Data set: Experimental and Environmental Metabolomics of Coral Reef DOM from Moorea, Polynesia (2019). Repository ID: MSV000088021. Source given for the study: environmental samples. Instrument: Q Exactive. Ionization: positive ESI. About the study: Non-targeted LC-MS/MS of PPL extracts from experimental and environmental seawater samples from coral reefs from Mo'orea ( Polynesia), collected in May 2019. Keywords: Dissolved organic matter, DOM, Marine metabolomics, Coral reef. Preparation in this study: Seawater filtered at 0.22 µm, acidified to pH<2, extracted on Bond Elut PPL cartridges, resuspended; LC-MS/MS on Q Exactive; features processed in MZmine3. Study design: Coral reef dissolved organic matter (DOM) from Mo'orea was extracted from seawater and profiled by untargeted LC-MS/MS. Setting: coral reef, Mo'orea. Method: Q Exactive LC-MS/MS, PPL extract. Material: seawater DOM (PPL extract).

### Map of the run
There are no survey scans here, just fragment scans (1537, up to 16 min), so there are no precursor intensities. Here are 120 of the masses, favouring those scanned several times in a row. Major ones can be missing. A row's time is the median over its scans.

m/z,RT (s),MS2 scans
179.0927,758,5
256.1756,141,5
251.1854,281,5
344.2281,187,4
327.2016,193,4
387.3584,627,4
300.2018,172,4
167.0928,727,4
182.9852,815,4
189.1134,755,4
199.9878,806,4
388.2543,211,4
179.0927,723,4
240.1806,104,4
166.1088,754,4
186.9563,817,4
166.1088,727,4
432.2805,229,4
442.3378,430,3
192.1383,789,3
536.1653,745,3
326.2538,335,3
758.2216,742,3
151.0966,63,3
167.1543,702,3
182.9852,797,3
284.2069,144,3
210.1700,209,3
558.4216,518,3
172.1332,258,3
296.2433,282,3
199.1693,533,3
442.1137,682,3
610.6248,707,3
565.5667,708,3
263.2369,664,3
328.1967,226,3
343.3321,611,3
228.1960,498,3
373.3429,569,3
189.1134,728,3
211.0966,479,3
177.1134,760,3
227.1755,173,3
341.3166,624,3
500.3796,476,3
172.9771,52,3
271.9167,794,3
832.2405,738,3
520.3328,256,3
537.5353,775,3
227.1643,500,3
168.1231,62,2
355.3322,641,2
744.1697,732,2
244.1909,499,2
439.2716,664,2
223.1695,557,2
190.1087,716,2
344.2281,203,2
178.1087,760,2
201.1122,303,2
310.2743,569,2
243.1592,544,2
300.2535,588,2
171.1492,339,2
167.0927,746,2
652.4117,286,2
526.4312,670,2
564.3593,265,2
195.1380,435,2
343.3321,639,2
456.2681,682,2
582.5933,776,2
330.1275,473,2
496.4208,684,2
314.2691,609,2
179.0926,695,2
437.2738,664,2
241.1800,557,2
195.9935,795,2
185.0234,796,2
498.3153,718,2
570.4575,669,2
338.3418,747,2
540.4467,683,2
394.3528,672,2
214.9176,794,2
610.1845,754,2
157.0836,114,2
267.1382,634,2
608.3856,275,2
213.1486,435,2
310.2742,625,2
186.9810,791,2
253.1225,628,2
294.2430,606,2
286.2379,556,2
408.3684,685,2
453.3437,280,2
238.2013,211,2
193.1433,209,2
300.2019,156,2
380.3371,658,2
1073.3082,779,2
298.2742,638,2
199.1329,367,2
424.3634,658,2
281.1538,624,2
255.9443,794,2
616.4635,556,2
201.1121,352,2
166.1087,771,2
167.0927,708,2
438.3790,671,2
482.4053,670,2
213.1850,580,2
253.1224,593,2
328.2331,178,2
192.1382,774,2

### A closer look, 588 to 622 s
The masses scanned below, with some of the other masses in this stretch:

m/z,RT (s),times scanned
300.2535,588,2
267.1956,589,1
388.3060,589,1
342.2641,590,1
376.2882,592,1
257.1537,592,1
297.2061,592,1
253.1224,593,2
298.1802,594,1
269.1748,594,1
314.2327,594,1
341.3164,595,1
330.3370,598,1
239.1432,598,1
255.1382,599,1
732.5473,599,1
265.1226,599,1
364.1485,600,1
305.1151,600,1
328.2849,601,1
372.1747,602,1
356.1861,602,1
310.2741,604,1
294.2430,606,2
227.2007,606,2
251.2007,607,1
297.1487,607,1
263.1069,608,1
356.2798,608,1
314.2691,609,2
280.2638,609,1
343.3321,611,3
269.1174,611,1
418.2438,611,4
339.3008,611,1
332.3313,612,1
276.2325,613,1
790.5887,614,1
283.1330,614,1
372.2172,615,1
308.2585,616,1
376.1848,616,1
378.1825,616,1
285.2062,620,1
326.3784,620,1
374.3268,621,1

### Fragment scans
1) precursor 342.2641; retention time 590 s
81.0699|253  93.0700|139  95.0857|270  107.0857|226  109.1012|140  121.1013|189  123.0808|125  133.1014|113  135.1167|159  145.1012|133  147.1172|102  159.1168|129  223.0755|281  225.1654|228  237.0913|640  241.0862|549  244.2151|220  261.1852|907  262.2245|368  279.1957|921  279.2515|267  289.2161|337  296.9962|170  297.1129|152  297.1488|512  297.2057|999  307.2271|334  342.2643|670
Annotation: The ion is C19H36NO4+. Confidence 0.92.
Assigned peaks:
m/z 342.2643 C19H36NO4+ (precursor)
m/z 307.2271 C19H31O3+
m/z 297.2057 C17H29O4+
m/z 289.2161 C19H29O2+
m/z 279.1957 C17H27O3+
m/z 261.1852 C17H25O2+
m/z 159.1168 C12H15+
m/z 147.1172 C11H15+
m/z 145.1012 C11H13+
m/z 135.1167 C10H15+
m/z 133.1014 C10H13+
m/z 123.0808 C8H11O+
m/z 121.1013 C9H13+
m/z 109.1012 C8H13+
m/z 107.0857 C8H11+
m/z 95.0857 C7H11+
m/z 93.0700 C7H9+
m/z 81.0699 C6H9+

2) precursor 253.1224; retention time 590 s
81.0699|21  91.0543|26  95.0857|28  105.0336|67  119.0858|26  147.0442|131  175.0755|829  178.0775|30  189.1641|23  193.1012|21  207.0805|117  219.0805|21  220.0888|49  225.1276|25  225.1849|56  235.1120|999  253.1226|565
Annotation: The ion is C17H17O2+. Confidence 1.00.
Assigned peaks:
m/z 253.1226 C17H17O2+ (precursor)
m/z 235.1120 C17H15O+
m/z 207.0805 C15H11O+
m/z 175.0755 C11H11O2+
m/z 147.0442 C9H7O2+
m/z 105.0336 C7H5O+

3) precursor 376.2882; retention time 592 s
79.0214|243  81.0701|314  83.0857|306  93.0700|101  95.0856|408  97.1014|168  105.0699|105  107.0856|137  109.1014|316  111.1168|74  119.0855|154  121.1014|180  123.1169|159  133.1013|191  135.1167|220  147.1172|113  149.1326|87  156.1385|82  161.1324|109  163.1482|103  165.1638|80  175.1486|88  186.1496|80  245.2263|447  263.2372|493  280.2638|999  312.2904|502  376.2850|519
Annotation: Formula candidates: C20H42NO3S+, score 0.70. Top candidate: [M+H]+ of C20H41NO3S. Assuming C20H42NO3S+: assigned ions: 312.2904 C19H38NO2+, 280.2638 C18H34NO+, 263.2372 C18H31O+, 245.2263 C18H29+, 186.1496 C10H20NO2+, 175.1486 C13H19+, 165.1638 C12H21+, 163.1482 C12H19+, 161.1324 C12H17+, 156.1385 C9H18NO+, 149.1326 C11H17+, 147.1172 C11H15+, 135.1167 C10H15+, 133.1013 C10H13+, 123.1169 C9H15+, 121.1014 C9H13+, 119.0855 C9H11+, 111.1168 C8H15+, 109.1014 C8H13+, 107.0856 C8H11+, 105.0699 C8H9+, 97.1014 C7H13+, 95.0856 C7H11+, 93.0700 C7H9+, 83.0857 C6H11+, 81.0701 C6H9+, 79.0214 C2H7OS+.

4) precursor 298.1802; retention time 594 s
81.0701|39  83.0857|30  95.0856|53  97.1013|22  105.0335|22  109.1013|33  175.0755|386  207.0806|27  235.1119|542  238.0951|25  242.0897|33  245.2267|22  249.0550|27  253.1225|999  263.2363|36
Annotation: The ion is C19H24NO2+. Confidence 0.99.
Assigned peaks:
m/z 253.1225 C17H17O2+
m/z 235.1119 C17H15O+
m/z 175.0755 C11H11O2+
m/z 95.0856 C7H11+

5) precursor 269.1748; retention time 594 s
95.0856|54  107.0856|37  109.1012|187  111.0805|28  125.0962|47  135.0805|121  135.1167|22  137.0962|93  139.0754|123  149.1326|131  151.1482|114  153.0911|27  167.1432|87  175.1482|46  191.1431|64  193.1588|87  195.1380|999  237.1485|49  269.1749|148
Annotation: Ion C15H25O4+, likely [M+H]+ of C15H24O4; structure open. Confidence 0.91.
Assigned peaks:
m/z 269.1749 C15H25O4+ (precursor)
m/z 237.1485 C14H21O3+
m/z 195.1380 C12H19O2+
m/z 193.1588 C13H21O+
m/z 191.1431 C13H19O+
m/z 175.1482 C13H19+
m/z 167.1432 C11H19O+
m/z 151.1482 C11H19+
m/z 149.1326 C11H17+
m/z 139.0754 C8H11O2+
m/z 137.0962 C9H13O+
m/z 135.0805 C9H11O+
m/z 125.0962 C8H13O+
m/z 109.1012 C8H13+
m/z 95.0856 C7H11+

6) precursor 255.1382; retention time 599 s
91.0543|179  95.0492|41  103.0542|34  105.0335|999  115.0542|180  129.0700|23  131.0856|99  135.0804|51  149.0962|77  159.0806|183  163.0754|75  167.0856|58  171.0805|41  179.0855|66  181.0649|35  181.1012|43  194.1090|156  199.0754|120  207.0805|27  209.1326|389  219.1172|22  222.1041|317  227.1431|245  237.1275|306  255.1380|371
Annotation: The ion is C17H19O2+. Confidence 1.00.
Assigned peaks:
m/z 255.1380 C17H19O2+ (precursor)
m/z 237.1275 C17H17O+
m/z 227.1431 C16H19O+
m/z 222.1041 C16H14O+•
m/z 209.1326 C16H17+
m/z 199.0754 C13H11O2+
m/z 194.1090 C15H14+•
m/z 181.1012 C14H13+
m/z 179.0855 C14H11+
m/z 171.0805 C12H11O+
m/z 167.0856 C13H11+
m/z 163.0754 C10H11O2+
m/z 159.0806 C11H11O+
m/z 149.0962 C10H13O+
m/z 135.0804 C9H11O+
m/z 131.0856 C10H11+
m/z 115.0542 C9H7+
m/z 105.0335 C7H5O+
m/z 95.0492 C6H7O+
m/z 91.0543 C7H7+

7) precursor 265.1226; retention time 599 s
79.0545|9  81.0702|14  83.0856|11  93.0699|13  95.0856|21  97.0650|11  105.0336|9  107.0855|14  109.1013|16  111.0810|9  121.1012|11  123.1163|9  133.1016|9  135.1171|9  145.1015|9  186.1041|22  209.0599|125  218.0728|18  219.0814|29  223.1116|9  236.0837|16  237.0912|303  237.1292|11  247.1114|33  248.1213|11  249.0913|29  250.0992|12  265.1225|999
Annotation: The ion is C18H17O2+. Confidence 0.99.
Assigned peaks:
m/z 265.1225 C18H17O2+ (precursor)
m/z 249.0913 C17H13O2+
m/z 247.1114 C18H15O+
m/z 237.0912 C16H13O2+
m/z 219.0814 C16H11O+
m/z 209.0599 C14H9O2+
m/z 107.0855 C8H11+
m/z 95.0856 C7H11+
m/z 93.0699 C7H9+
m/z 81.0702 C6H9+

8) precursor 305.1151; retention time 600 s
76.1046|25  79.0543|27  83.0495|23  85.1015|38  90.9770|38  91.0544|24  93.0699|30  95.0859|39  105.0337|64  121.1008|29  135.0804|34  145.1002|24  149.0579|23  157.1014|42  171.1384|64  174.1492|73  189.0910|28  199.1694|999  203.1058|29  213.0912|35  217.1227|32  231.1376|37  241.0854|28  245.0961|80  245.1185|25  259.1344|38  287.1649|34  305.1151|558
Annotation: Low-mass fragments fit 174.1492 C9H20NO2+, 171.1384 C10H19O2+.

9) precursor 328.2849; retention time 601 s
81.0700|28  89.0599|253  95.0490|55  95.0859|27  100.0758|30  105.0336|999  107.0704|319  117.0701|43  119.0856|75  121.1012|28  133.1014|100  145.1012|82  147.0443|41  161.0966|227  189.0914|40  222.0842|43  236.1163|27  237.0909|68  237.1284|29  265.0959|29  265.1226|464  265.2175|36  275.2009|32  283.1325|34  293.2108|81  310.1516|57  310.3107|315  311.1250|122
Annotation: The ion is C19H38NO3+. This ion alone may not settle the call. Confidence 0.95.
Assigned peaks:
m/z 161.0966 C11H13O+
m/z 145.1012 C11H13+
m/z 133.1014 C10H13+
m/z 119.0856 C9H11+
m/z 117.0701 C9H9+
m/z 107.0704 C4H11O3+
m/z 105.0336 C7H5O+
m/z 95.0490 C6H7O+

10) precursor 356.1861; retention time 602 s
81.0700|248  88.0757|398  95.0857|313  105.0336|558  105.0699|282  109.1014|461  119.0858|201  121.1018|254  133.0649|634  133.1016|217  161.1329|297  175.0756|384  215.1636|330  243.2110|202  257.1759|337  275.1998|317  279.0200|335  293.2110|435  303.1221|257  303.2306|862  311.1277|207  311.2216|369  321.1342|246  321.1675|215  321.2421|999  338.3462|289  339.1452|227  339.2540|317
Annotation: Best ion formula, uncertain: C21H26NO4+.

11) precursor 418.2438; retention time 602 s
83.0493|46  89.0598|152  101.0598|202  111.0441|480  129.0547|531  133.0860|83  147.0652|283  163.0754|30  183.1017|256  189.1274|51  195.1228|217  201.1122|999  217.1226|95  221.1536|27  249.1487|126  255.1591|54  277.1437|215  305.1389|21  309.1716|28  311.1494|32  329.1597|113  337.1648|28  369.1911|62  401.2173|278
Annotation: The ion is C20H36NO8+. Confidence 1.00.
Assigned peaks:
m/z 401.2173 C20H33O8+
m/z 369.1911 C19H29O7+
m/z 329.1597 C16H25O7+
m/z 255.1591 C14H23O4+
m/z 217.1226 C14H17O2+
m/z 201.1122 C10H17O4+
m/z 195.1228 C8H19O5+
m/z 189.1274 C13H17O+
m/z 183.1017 C10H15O3+
m/z 147.0652 C6H11O4+
m/z 133.0860 C6H13O3+
m/z 129.0547 C6H9O3+
m/z 111.0441 C6H7O2+
m/z 101.0598 C5H9O2+
m/z 89.0598 C4H9O2+
m/z 83.0493 C5H7O+

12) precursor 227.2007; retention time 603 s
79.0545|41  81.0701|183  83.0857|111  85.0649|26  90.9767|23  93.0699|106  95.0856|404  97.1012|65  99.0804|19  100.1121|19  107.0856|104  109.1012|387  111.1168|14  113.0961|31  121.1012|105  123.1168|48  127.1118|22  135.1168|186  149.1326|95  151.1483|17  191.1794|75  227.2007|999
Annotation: Ion C14H27O2+, likely [M+H]+ of C14H26O2; structure open. Confidence 0.90.
Assigned peaks:
m/z 227.2007 C14H27O2+ (precursor)
m/z 191.1794 C14H23+
m/z 151.1483 C11H19+
m/z 149.1326 C11H17+
m/z 127.1118 C8H15O+
m/z 123.1168 C9H15+
m/z 121.1012 C9H13+
m/z 113.0961 C7H13O+
m/z 109.1012 C8H13+
m/z 107.0856 C8H11+
m/z 99.0804 C6H11O+
m/z 97.1012 C7H13+
m/z 95.0856 C7H11+
m/z 93.0699 C7H9+
m/z 85.0649 C5H9O+
m/z 83.0857 C6H11+
m/z 81.0701 C6H9+
m/z 79.0545 C6H7+
Ranked candidates for C14H26O2 [M+H]+:
14-hydroxytetradec-9-en-2-one, CC(=O)CCCCCCC=CCCCCO, p=0.26
something else, p=0.74

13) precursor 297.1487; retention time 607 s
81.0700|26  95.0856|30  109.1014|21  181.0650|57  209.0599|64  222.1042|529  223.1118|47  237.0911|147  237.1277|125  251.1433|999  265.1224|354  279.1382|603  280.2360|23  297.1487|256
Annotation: The ion is C19H21O3+. Confidence 1.00.
Assigned peaks:
m/z 297.1487 C19H21O3+ (precursor)
m/z 279.1382 C19H19O2+
m/z 265.1224 C18H17O2+
m/z 251.1433 C18H19O+
m/z 237.1277 C17H17O+
m/z 237.0911 C16H13O2+
m/z 223.1118 C16H15O+
m/z 222.1042 C16H14O+•
m/z 209.0599 C14H9O2+
m/z 181.0650 C13H9O+

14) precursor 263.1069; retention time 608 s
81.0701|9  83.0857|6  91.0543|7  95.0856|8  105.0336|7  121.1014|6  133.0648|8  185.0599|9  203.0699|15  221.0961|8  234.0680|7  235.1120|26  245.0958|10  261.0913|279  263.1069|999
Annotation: The ion is C18H15O2+.

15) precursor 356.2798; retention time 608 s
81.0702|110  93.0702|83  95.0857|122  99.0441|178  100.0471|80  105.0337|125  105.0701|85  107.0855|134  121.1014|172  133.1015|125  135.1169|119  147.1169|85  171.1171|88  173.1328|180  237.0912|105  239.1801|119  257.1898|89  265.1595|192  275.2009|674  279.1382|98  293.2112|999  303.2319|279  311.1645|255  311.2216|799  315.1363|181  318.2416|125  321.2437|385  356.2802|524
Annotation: Ion C20H38NO4+, likely [M+NH4]+ of C20H34O4; structure open. Confidence 0.91.
Assigned peaks:
m/z 356.2802 C20H38NO4+ (precursor)
m/z 321.2437 C20H33O3+
m/z 311.2216 C18H31O4+
m/z 303.2319 C20H31O2+
m/z 293.2112 C18H29O3+
m/z 275.2009 C18H27O2+
m/z 257.1898 C18H25O+
m/z 239.1801 C18H23+
m/z 173.1328 C13H17+
m/z 171.1171 C13H15+
m/z 147.1169 C11H15+
m/z 135.1169 C10H15+
m/z 133.1015 C10H13+
m/z 121.1014 C9H13+
m/z 107.0855 C8H11+
m/z 105.0701 C8H9+
m/z 105.0337 C7H5O+
m/z 99.0441 C5H7O2+
m/z 95.0857 C7H11+
m/z 93.0702 C7H9+
m/z 81.0702 C6H9+

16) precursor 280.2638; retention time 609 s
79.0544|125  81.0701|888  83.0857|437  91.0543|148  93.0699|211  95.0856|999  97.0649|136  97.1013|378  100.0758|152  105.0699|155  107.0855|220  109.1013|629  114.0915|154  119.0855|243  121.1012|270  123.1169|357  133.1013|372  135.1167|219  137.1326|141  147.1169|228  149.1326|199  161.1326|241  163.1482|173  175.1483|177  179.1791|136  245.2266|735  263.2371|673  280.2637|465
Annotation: The ion is C18H34NO+. Confidence 0.99. Likely class: Fatty Acyls.
Assigned peaks:
m/z 280.2637 C18H34NO+ (precursor)
m/z 263.2371 C18H31O+
m/z 245.2266 C18H29+
m/z 179.1791 C13H23+
m/z 163.1482 C12H19+
m/z 149.1326 C11H17+
m/z 147.1169 C11H15+
m/z 137.1326 C10H17+
m/z 135.1167 C10H15+
m/z 133.1013 C10H13+
m/z 123.1169 C9H15+
m/z 121.1012 C9H13+
m/z 119.0855 C9H11+
m/z 114.0915 C6H12NO+
m/z 109.1013 C8H13+
m/z 107.0855 C8H11+
m/z 105.0699 C8H9+
m/z 100.0758 C5H10NO+
m/z 97.1013 C7H13+
m/z 97.0649 C6H9O+
m/z 95.0856 C7H11+
m/z 93.0699 C7H9+
m/z 91.0543 C7H7+
m/z 83.0857 C6H11+
m/z 81.0701 C6H9+
m/z 79.0544 C6H7+

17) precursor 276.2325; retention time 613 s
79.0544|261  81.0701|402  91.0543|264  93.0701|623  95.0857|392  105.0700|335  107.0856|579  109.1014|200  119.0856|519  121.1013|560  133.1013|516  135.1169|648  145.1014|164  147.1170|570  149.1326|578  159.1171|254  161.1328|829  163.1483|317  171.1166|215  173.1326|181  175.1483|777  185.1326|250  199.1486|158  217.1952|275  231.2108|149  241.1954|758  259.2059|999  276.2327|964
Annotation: The ion is C18H30NO+. Confidence 0.98.
Assigned peaks:
m/z 276.2327 C18H30NO+ (precursor)
m/z 259.2059 C18H27O+
m/z 241.1954 C18H25+
m/z 231.2108 C17H27+
m/z 217.1952 C16H25+
m/z 199.1486 C15H19+
m/z 175.1483 C13H19+
m/z 173.1326 C13H17+
m/z 163.1483 C12H19+
m/z 161.1328 C12H17+
m/z 159.1171 C12H15+
m/z 149.1326 C11H17+
m/z 147.1170 C11H15+
m/z 145.1014 C11H13+
m/z 135.1169 C10H15+
m/z 133.1013 C10H13+
m/z 121.1013 C9H13+
m/z 119.0856 C9H11+
m/z 109.1014 C8H13+
m/z 107.0856 C8H11+
m/z 105.0700 C8H9+
m/z 95.0857 C7H11+
m/z 93.0701 C7H9+
m/z 91.0543 C7H7+
m/z 81.0701 C6H9+
m/z 79.0544 C6H7+

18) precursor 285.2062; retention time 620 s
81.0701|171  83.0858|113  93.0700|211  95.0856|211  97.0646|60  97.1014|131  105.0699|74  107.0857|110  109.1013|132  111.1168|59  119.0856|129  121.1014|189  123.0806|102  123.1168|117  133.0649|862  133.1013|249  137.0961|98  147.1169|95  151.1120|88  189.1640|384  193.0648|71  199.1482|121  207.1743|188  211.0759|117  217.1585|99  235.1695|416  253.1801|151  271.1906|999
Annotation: Ion C16H29O4+, likely [M+H]+ of C16H28O4; structure open. Confidence 0.88.
Assigned peaks:
m/z 271.1906 C15H27O4+
m/z 253.1801 C15H25O3+
m/z 235.1695 C15H23O2+
m/z 217.1585 C15H21O+
m/z 207.1743 C14H23O+
m/z 199.1482 C15H19+
m/z 189.1640 C14H21+
m/z 151.1120 C10H15O+
m/z 147.1169 C11H15+
m/z 137.0961 C9H13O+
m/z 133.1013 C10H13+
m/z 133.0649 C9H9O+
m/z 123.1168 C9H15+
m/z 123.0806 C8H11O+
m/z 121.1014 C9H13+
m/z 119.0856 C9H11+
m/z 111.1168 C8H15+
m/z 109.1013 C8H13+
m/z 107.0857 C8H11+
m/z 105.0699 C8H9+
m/z 97.1014 C7H13+
m/z 97.0646 C6H9O+
m/z 95.0856 C7H11+
m/z 93.0700 C7H9+
m/z 83.0858 C6H11+
m/z 81.0701 C6H9+

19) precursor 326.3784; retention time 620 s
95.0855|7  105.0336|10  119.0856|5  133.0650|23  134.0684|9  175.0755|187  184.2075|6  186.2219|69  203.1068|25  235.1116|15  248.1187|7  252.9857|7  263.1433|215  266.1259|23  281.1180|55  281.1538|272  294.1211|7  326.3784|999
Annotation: Best ion formula, uncertain: C22H48N+. A better scan would help confirm this.

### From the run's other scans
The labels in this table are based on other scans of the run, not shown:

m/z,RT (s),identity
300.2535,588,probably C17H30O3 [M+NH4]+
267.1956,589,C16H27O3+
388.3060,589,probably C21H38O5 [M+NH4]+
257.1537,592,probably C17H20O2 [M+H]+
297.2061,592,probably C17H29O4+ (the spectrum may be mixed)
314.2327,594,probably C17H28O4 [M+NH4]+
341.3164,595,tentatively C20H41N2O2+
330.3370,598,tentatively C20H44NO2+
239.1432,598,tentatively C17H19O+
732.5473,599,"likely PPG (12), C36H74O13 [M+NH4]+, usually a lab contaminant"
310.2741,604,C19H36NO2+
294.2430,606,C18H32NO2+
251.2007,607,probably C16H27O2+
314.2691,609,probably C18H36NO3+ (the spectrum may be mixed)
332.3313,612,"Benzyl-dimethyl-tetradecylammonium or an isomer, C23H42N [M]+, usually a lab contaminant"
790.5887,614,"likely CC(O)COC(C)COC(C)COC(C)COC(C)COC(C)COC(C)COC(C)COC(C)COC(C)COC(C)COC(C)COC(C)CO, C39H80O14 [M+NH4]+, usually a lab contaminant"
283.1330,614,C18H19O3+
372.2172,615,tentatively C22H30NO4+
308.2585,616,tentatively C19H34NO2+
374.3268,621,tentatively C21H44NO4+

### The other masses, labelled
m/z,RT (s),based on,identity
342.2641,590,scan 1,C19H36NO4+
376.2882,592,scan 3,no label
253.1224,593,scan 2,C17H17O2+
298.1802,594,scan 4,C19H24NO2+
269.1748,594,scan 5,probably C15H24O4 [M+H]+
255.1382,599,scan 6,C17H19O2+
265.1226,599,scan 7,C18H17O2+
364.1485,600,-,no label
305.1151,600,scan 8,no label
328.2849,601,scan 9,probably C19H38NO3+
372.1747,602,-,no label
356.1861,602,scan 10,tentatively C21H26NO4+
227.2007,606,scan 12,probably C14H26O2 [M+H]+
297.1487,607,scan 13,C19H21O3+
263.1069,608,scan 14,probably C18H15O2+
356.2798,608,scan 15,probably C20H34O4 [M+NH4]+
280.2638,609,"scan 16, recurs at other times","C18H34NO+ (perhaps background, or a peak's tail)"
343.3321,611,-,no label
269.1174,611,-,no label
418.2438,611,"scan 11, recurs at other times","C20H36NO8+ (perhaps background, or a peak's tail)"
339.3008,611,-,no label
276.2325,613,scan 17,C18H30NO+
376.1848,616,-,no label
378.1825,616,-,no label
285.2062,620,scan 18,probably C16H28O4 [M+H]+
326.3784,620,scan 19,tentatively C22H48N+